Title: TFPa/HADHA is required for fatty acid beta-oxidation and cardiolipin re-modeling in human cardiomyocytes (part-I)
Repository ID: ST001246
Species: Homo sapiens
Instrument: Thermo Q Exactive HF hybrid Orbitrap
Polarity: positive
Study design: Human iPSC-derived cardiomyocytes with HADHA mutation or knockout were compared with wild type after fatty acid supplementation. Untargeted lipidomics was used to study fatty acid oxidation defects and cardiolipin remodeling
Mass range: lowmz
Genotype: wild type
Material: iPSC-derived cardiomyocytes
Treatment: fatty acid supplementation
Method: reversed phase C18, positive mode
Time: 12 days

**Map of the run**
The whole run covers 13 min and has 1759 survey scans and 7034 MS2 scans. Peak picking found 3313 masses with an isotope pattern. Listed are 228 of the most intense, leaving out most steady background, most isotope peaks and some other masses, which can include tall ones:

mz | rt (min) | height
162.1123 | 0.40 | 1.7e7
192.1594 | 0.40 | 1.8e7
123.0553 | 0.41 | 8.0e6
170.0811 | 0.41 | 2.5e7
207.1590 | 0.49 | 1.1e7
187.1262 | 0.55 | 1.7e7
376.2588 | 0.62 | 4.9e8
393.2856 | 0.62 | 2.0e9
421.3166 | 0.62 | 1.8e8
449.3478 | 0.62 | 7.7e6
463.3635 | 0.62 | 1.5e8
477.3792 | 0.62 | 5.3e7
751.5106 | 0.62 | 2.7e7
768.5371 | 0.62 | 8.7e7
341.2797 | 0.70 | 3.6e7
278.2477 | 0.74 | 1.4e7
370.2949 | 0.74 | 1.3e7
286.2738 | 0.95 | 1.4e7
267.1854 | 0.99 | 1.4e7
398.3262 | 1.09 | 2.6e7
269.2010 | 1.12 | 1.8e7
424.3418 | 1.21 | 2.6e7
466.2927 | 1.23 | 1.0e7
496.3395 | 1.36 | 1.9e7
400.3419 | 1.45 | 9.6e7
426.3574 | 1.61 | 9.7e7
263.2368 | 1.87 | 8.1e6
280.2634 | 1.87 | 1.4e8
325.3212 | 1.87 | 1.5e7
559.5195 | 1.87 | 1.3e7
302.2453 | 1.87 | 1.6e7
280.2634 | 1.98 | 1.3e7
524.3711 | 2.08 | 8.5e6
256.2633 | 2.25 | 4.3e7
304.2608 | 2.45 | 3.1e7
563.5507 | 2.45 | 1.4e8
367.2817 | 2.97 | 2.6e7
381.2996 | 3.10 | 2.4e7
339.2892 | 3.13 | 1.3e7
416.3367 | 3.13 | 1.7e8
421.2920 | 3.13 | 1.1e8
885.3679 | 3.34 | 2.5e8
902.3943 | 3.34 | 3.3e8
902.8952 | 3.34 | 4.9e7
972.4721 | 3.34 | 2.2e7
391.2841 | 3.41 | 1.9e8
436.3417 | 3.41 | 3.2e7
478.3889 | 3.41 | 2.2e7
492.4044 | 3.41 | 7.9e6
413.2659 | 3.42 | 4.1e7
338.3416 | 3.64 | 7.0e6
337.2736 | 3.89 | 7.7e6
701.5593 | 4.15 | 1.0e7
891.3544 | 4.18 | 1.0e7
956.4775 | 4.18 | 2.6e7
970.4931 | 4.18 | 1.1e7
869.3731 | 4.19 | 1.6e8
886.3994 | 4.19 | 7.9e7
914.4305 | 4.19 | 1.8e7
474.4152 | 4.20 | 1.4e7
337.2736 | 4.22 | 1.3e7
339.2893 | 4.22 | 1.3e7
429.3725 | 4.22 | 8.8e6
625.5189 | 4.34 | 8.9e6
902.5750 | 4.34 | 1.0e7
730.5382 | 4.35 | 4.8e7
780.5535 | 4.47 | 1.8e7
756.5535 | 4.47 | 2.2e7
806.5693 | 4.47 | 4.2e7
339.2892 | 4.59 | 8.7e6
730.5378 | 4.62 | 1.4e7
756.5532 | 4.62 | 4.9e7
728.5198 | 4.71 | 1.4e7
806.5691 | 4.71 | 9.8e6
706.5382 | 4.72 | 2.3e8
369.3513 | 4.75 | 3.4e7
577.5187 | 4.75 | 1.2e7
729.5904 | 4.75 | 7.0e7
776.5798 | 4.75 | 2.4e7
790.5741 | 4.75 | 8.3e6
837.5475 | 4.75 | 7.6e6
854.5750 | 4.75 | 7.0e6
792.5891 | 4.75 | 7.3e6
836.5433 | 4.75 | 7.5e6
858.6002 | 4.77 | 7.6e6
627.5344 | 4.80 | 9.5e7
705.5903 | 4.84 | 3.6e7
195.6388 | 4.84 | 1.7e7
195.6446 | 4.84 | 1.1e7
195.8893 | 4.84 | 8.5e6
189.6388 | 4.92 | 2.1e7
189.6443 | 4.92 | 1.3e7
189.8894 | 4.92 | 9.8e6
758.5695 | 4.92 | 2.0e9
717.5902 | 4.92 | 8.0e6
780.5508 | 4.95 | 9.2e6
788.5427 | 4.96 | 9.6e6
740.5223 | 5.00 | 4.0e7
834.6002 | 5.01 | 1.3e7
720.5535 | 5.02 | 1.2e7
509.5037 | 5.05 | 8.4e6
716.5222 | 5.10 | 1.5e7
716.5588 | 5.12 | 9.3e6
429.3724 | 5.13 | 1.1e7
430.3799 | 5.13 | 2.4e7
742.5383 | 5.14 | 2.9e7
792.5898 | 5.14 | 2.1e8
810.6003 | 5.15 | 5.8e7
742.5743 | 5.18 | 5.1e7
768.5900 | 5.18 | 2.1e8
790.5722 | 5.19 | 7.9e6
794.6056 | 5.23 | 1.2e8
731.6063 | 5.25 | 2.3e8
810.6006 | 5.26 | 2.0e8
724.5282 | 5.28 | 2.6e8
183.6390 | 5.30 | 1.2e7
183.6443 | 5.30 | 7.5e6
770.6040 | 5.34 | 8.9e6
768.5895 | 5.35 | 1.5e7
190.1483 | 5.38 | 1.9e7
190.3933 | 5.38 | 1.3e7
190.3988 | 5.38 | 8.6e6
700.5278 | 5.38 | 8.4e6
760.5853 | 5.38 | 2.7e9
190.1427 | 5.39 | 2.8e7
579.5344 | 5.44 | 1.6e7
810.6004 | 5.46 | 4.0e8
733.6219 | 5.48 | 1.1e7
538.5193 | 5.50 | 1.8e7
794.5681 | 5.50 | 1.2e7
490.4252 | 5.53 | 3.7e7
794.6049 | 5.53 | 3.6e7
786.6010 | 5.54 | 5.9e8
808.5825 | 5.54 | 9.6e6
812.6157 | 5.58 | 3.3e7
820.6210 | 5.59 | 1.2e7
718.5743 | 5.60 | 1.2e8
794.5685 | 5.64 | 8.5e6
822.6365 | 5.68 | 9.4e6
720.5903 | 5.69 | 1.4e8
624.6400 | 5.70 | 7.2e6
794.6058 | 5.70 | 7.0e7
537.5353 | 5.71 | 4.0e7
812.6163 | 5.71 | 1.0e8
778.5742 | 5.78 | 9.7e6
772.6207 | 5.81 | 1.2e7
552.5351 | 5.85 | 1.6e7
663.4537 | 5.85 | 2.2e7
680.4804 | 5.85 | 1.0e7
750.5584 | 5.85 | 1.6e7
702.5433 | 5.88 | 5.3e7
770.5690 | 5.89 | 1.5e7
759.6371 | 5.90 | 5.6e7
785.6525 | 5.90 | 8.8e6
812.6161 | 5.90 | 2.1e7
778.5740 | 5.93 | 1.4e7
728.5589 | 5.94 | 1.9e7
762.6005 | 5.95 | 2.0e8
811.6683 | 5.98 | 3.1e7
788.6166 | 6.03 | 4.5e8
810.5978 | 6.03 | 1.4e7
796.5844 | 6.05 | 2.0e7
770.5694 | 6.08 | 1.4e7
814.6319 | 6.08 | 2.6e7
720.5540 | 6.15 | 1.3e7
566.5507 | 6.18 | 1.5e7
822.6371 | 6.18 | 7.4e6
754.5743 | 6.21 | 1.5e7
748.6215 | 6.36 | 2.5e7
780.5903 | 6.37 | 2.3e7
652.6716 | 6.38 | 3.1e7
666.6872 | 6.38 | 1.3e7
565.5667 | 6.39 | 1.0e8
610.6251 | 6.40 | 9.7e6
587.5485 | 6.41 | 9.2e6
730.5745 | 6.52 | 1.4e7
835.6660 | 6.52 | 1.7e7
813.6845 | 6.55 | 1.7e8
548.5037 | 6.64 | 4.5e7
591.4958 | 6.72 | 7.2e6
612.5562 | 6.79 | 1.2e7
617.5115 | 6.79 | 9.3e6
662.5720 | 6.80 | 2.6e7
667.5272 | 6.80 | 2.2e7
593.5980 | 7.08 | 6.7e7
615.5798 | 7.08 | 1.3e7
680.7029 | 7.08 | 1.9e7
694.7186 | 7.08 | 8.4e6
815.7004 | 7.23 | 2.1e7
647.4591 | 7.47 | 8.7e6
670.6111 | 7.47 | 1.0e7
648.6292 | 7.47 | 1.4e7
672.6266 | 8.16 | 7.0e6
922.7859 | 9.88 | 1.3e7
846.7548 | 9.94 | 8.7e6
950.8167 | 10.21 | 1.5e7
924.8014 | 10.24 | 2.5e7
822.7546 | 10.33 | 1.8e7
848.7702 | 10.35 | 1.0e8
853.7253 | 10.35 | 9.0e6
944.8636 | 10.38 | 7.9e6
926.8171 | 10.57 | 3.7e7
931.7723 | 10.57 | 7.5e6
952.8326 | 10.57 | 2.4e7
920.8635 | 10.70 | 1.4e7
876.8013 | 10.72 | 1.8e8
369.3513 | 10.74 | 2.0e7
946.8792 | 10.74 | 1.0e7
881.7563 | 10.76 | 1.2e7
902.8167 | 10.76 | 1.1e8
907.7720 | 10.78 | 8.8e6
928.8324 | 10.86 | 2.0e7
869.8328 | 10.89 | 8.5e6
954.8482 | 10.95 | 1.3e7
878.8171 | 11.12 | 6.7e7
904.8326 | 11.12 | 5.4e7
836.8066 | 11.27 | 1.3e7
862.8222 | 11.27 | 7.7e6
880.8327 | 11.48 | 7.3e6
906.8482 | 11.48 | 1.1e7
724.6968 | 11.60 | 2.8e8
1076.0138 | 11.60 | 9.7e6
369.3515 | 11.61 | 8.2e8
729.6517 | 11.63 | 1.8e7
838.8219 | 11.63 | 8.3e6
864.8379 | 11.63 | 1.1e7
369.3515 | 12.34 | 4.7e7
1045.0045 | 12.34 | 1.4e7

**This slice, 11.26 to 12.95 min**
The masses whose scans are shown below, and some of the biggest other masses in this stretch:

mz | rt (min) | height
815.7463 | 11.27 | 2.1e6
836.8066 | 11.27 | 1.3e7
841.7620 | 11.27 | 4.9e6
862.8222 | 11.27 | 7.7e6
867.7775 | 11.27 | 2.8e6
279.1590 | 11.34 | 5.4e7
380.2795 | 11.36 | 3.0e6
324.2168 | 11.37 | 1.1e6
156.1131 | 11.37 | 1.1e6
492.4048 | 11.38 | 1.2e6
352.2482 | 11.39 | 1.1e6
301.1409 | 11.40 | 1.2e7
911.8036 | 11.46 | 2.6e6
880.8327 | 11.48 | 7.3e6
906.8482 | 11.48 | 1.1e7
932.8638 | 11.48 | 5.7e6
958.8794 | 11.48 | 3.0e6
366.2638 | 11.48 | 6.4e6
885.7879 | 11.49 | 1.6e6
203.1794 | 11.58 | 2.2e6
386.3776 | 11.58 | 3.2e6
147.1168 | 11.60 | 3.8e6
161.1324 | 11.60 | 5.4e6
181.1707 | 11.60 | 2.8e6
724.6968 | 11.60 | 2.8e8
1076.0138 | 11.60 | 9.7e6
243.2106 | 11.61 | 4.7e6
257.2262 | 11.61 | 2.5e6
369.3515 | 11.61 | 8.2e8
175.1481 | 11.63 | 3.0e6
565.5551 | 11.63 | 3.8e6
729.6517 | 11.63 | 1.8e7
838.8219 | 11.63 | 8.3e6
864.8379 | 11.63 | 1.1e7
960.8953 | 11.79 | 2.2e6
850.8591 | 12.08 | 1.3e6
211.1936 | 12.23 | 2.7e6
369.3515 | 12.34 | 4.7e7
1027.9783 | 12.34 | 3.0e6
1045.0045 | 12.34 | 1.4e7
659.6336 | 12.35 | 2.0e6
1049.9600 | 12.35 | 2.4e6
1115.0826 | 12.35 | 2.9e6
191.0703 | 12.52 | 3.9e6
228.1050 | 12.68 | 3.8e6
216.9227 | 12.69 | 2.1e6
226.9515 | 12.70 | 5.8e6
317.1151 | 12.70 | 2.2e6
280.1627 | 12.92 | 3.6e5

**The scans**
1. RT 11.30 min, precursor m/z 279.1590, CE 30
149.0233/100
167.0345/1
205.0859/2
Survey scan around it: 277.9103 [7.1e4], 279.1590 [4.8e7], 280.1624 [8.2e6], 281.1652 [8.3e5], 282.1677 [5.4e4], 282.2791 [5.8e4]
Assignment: Likely formula C16H22O4 ([M+H]+, ion C16H23O4+). Estimated probability 0.77.
Peaks:
149.0233 = C8H5O3+
Possible structures for C16H22O4 [M+H]+ (probability):
Dibutyl phthalate, CCCCOC(=O)c1ccccc1C(=O)OCCCC: 44%
Diisobutyl phthalate, CC(C)COC(=O)c1ccccc1C(=O)OCC(C)C: 10%
Octyl hydrogen phthalate, CCCCCCCCOC(=O)c1ccccc1C(=O)O: 7%
not listed: 39%

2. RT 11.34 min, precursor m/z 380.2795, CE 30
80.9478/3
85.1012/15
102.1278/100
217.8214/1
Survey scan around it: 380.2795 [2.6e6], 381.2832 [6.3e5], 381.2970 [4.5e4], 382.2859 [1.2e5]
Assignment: Tentative composition C22H38NO4+. Estimated probability 0.82.
Peaks:
85.1012 = C6H13+
102.1278 = C6H16N+

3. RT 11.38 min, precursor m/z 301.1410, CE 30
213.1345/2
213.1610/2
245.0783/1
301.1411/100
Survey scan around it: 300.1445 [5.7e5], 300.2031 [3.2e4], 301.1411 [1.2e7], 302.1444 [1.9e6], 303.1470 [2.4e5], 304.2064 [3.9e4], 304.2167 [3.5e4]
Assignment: Ion formula C16H22NaO4+; adduct and structure open. Estimated probability 0.92.
Peaks:
245.0783 = C12H14NaO4+
301.1411 = C16H22NaO4+ precursor

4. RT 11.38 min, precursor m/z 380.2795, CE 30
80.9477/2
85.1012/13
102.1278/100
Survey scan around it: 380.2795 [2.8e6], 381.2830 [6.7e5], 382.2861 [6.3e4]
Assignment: Tentative composition C22H38NO4+. Estimated probability 0.82.
Peaks:
85.1012 = C6H13+
102.1278 = C6H16N+

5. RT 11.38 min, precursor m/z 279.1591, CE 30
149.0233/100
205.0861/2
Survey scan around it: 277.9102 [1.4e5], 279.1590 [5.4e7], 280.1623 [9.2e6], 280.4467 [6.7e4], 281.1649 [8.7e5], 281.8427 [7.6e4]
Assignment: [M+H]+ of C16H22O4; a weak lead is Dibutyl phthalate, CCCCOC(=O)c1ccccc1C(=O)OCCCC or something close to it. Estimated probability 0.57.
Peaks:
149.0233 = C8H5O3+
Possible structures for C16H22O4 [M+H]+ (probability):
Dibutyl phthalate, CCCCOC(=O)c1ccccc1C(=O)OCCCC: 44%
Diisobutyl phthalate, CC(C)COC(=O)c1ccccc1C(=O)OCC(C)C: 6%
Octyl hydrogen phthalate, CCCCCCCCOC(=O)c1ccccc1C(=O)O: 5%
not listed: 45%

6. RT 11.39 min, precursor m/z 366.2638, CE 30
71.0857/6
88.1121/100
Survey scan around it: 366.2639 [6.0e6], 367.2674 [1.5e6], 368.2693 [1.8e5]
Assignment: Tentative composition C21H36NO4+. Estimated probability 0.74.
Peaks:
71.0857 = C5H11+
88.1121 = C5H14N+

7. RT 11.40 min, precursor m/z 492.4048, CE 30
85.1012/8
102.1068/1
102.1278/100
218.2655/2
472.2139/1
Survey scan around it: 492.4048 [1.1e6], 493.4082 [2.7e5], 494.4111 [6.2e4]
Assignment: Tentative composition C30H54NO4+. Estimated probability 0.72.
Peaks:
85.1012 = C6H13+
102.1278 = C6H16N+

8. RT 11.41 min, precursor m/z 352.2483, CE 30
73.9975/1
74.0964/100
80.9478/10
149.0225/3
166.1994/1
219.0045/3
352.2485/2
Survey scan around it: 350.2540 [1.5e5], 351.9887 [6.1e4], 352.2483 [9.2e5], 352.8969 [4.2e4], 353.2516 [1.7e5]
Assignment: Tentative composition C20H34NO4+. Estimated probability 0.63.
Peaks:
74.0964 = C4H12N+
352.2485 = C20H34NO4+ precursor

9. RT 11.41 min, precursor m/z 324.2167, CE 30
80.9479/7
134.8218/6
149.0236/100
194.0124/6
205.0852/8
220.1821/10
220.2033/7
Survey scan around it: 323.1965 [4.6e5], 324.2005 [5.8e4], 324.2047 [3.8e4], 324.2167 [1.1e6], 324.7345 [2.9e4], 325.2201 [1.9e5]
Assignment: Likely formula C18H26O4 ([M+NH4]+, ion C18H30NO4+). Estimated probability 0.96. Likely class: Benzene and substituted derivatives.
Peaks:
149.0236 = C8H5O3+
220.1821 = C15H24O+•
Possible structures for C18H26O4 [M+NH4]+ (probability):
1-O-butyl 2-O-hexyl benzene-1,2-dicarboxylate, CCCCCCOC(=O)c1ccccc1C(=O)OCCCC: 12%
not listed: 88%

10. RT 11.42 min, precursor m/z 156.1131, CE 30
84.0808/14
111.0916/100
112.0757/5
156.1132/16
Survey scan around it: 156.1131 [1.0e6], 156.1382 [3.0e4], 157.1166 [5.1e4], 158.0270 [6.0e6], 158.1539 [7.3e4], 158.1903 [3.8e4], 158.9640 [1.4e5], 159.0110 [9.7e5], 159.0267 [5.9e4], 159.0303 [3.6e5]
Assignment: Likely formula C7H13N3O ([M+H]+, ion C7H14N3O+). Estimated probability 0.71. Likely class: Carboxylic acids and derivatives.
Peaks:
84.0808 = C5H10N+
111.0916 = C6H11N2+
112.0757 = C6H10NO+
156.1132 = C7H14N3O+ precursor

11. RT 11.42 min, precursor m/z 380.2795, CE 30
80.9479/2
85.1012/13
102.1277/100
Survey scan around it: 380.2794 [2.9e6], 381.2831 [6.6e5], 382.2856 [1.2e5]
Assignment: Tentative composition C22H38NO4+. Estimated probability 0.82.
Peaks:
85.1012 = C6H13+
102.1277 = C6H16N+

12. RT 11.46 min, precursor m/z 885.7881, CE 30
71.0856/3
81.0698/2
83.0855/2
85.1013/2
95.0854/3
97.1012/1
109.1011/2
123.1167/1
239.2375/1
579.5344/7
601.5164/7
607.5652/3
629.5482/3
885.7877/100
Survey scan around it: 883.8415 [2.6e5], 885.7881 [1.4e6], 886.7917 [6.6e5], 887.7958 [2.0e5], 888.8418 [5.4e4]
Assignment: Tentative composition C55H106NaO6+.
Peaks:
71.0856 = C5H11+
81.0698 = C6H9+
83.0855 = C6H11+
85.1013 = C6H13+
95.0854 = C7H11+
97.1012 = C7H13+
109.1011 = C8H13+
123.1167 = C9H15+
239.2375 = C16H31O+
579.5344 = C37H71O4+
601.5164 = C37H70NaO4+
629.5482 = C39H74NaO4+
885.7877 = C55H106NaO6+ precursor

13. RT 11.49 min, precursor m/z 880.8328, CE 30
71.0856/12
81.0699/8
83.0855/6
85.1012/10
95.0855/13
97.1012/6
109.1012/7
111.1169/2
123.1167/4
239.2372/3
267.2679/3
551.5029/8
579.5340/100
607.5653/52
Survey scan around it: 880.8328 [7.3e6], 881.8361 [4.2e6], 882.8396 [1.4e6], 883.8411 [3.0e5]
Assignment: [M+NH4]+ of TG 52:0, C55H106O6 (rule-based lipid annotation).
Peaks:
71.0856 = C5H11+
81.0699 = C6H9+
83.0855 = C6H11+
85.1012 = C6H13+
95.0855 = C7H11+
97.1012 = C7H13+
109.1012 = C8H13+
551.5029 = C35H67O4+
579.5340 = C37H71O4+
607.5653 = C39H75O4+

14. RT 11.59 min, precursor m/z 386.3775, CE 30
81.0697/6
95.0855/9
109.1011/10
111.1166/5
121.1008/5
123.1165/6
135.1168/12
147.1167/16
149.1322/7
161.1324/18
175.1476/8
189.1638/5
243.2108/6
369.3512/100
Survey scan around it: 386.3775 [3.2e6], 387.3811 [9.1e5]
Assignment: Ion formula C27H48N+; adduct and structure open. Estimated probability 1.00. Likely class: Steroids and steroid derivatives.
Peaks:
81.0697 = C6H9+
95.0855 = C7H11+
109.1011 = C8H13+
111.1166 = C8H15+
121.1008 = C9H13+
123.1165 = C9H15+
135.1168 = C10H15+
147.1167 = C11H15+
149.1322 = C11H17+
161.1324 = C12H17+
175.1476 = C13H19+
189.1638 = C14H21+
243.2108 = C18H27+
369.3512 = C27H45+

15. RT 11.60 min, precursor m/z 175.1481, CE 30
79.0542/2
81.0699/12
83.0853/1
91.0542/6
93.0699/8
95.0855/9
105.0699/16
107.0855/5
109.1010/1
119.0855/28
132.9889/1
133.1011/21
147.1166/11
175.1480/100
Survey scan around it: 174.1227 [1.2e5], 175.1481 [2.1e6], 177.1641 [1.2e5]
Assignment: Ion formula C13H19+; adduct and structure open. Estimated probability 1.00.
Peaks:
79.0542 = C6H7+
81.0699 = C6H9+
91.0542 = C7H7+
93.0699 = C7H9+
95.0855 = C7H11+
105.0699 = C8H9+
107.0855 = C8H11+
109.1010 = C8H13+
119.0855 = C9H11+
133.1011 = C10H13+
147.1166 = C11H15+
175.1480 = C13H19+ precursor

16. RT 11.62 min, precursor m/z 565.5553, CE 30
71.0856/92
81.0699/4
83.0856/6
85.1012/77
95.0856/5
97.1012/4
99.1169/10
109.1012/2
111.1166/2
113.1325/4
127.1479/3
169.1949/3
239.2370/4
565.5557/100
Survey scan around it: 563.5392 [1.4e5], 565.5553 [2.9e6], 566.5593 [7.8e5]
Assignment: The ion is best explained as C37H73O3+.
Peaks:
71.0856 = C5H11+
81.0699 = C6H9+
83.0856 = C6H11+
85.1012 = C6H13+
95.0856 = C7H11+
99.1169 = C7H15+
113.1325 = C8H17+
239.2370 = C16H31O+
565.5557 = C37H73O3+ precursor

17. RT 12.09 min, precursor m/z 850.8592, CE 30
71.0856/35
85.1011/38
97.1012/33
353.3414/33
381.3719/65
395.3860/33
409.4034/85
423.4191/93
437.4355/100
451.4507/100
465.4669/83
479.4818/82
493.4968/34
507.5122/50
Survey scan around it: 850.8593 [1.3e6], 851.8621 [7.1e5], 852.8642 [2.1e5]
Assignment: By mass alone: 97.1012 C7H13+, 85.1011 C6H13+, 71.0856 C5H11+. No formula scored well. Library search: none.

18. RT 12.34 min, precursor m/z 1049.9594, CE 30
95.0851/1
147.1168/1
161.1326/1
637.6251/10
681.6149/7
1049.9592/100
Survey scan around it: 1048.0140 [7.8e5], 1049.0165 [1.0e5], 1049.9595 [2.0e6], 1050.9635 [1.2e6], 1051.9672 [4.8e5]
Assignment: By mass alone: 161.1326 C12H17+, 147.1168 C11H15+, 95.0851 C7H11+. No formula scored well. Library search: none.

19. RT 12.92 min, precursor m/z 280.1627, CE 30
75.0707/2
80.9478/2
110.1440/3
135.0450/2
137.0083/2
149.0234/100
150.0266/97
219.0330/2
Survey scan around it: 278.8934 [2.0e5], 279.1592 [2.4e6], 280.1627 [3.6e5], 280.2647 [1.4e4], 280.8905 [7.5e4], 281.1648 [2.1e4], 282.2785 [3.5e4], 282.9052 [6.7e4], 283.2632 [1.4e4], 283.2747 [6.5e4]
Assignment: [M+H]+ of C16H22O4; a weak lead is Dibutyl phthalate, CCCCOC(=O)c1ccccc1C(=O)OCCCC or something close to it. What was isolated is the M+1 isotope of that ion. Estimated probability 0.53.

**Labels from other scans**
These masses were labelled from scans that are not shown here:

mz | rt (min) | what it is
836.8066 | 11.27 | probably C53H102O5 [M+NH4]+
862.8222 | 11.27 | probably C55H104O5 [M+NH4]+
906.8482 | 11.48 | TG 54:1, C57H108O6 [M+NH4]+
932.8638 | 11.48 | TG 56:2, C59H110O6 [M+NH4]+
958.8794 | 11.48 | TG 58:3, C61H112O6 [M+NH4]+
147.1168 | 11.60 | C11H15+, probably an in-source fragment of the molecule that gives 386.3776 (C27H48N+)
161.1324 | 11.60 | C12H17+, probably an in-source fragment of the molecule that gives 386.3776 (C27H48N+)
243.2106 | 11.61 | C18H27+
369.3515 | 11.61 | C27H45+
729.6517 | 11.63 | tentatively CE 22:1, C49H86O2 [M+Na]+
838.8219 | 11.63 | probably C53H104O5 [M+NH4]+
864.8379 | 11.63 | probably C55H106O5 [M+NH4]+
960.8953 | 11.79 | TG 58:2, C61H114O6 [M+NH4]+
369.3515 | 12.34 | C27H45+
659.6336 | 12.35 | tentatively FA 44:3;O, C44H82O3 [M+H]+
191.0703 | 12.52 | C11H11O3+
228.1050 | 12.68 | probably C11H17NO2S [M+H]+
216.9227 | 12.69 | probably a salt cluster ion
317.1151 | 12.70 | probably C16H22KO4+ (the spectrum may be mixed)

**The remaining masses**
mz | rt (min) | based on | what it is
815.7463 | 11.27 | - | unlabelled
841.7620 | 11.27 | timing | probably [M+Na]+ of the molecule that gives 836.8066 (C53H102O5)
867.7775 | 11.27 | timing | probably [M+Na]+ of the molecule that gives 862.8222 (C55H104O5)
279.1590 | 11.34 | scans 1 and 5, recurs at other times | tentatively Dibutyl phthalate or an isomer, C16H22O4 [M+H]+, usually a lab contaminant (perhaps background, or a peak's tail)
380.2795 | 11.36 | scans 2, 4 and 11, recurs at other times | tentatively C22H38NO4+ (perhaps background, or a peak's tail)
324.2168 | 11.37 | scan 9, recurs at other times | probably C18H26O4 [M+NH4]+ (perhaps background, or a peak's tail)
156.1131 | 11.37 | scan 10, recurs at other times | probably C7H13N3O [M+H]+ (perhaps background, or a peak's tail)
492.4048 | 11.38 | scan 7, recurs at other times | tentatively C30H54NO4+ (perhaps background, or a peak's tail)
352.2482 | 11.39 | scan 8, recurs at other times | tentatively C20H34NO4+ (perhaps background, or a peak's tail)
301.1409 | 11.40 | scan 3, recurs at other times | C16H22NaO4+ (perhaps background, or a peak's tail)
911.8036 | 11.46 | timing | probably [M+Na]+ of the molecule that gives 906.8482 (TG 54:1)
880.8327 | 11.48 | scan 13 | TG 52:0, C55H106O6 [M+NH4]+
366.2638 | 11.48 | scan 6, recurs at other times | tentatively C21H36NO4+ (perhaps background, or a peak's tail)
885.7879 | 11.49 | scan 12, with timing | probably [M+Na]+ of the molecule that gives 880.8327 (TG 52:0)
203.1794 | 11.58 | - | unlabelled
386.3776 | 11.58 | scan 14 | C27H48N+
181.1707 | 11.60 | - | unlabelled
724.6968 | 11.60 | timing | probably [M+NH4]+ of the molecule that gives 729.6517 (tentatively CE 22:1)
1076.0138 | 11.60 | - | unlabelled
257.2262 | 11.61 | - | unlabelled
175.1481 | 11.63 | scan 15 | C13H19+
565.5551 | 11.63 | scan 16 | C37H73O3+
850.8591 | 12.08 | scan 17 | unlabelled
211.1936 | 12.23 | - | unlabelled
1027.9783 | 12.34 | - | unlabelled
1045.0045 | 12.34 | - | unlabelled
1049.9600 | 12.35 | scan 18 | unlabelled
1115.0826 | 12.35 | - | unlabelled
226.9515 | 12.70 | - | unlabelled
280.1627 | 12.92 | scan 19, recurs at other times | perhaps an isotope peak of C16H23O4+ (perhaps background, or a peak's tail)

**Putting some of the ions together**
- At 11.27 min, 2 masses probably come from one molecule, C53H102O5: 836.8066 [M+NH4]+ and 841.7620 [M+Na]+.
- At 11.27 min, 2 masses probably come from one molecule, C55H104O5: 862.8222 [M+NH4]+ and 867.7775 [M+Na]+.
- At 11.48 min, 2 masses probably come from one molecule, TG 52:0 (C55H106O6): 880.8327 [M+NH4]+ and 885.7879 [M+Na]+.
- At 11.48 min, 2 masses probably come from one molecule, TG 54:1 (C57H108O6): 906.8482 [M+NH4]+ and 911.8036 [M+Na]+.
- At 11.63 min, 2 masses probably come from one molecule, tentatively CE 22:1 (C49H86O2): 729.6517 [M+Na]+ and 724.6968 [M+NH4]+.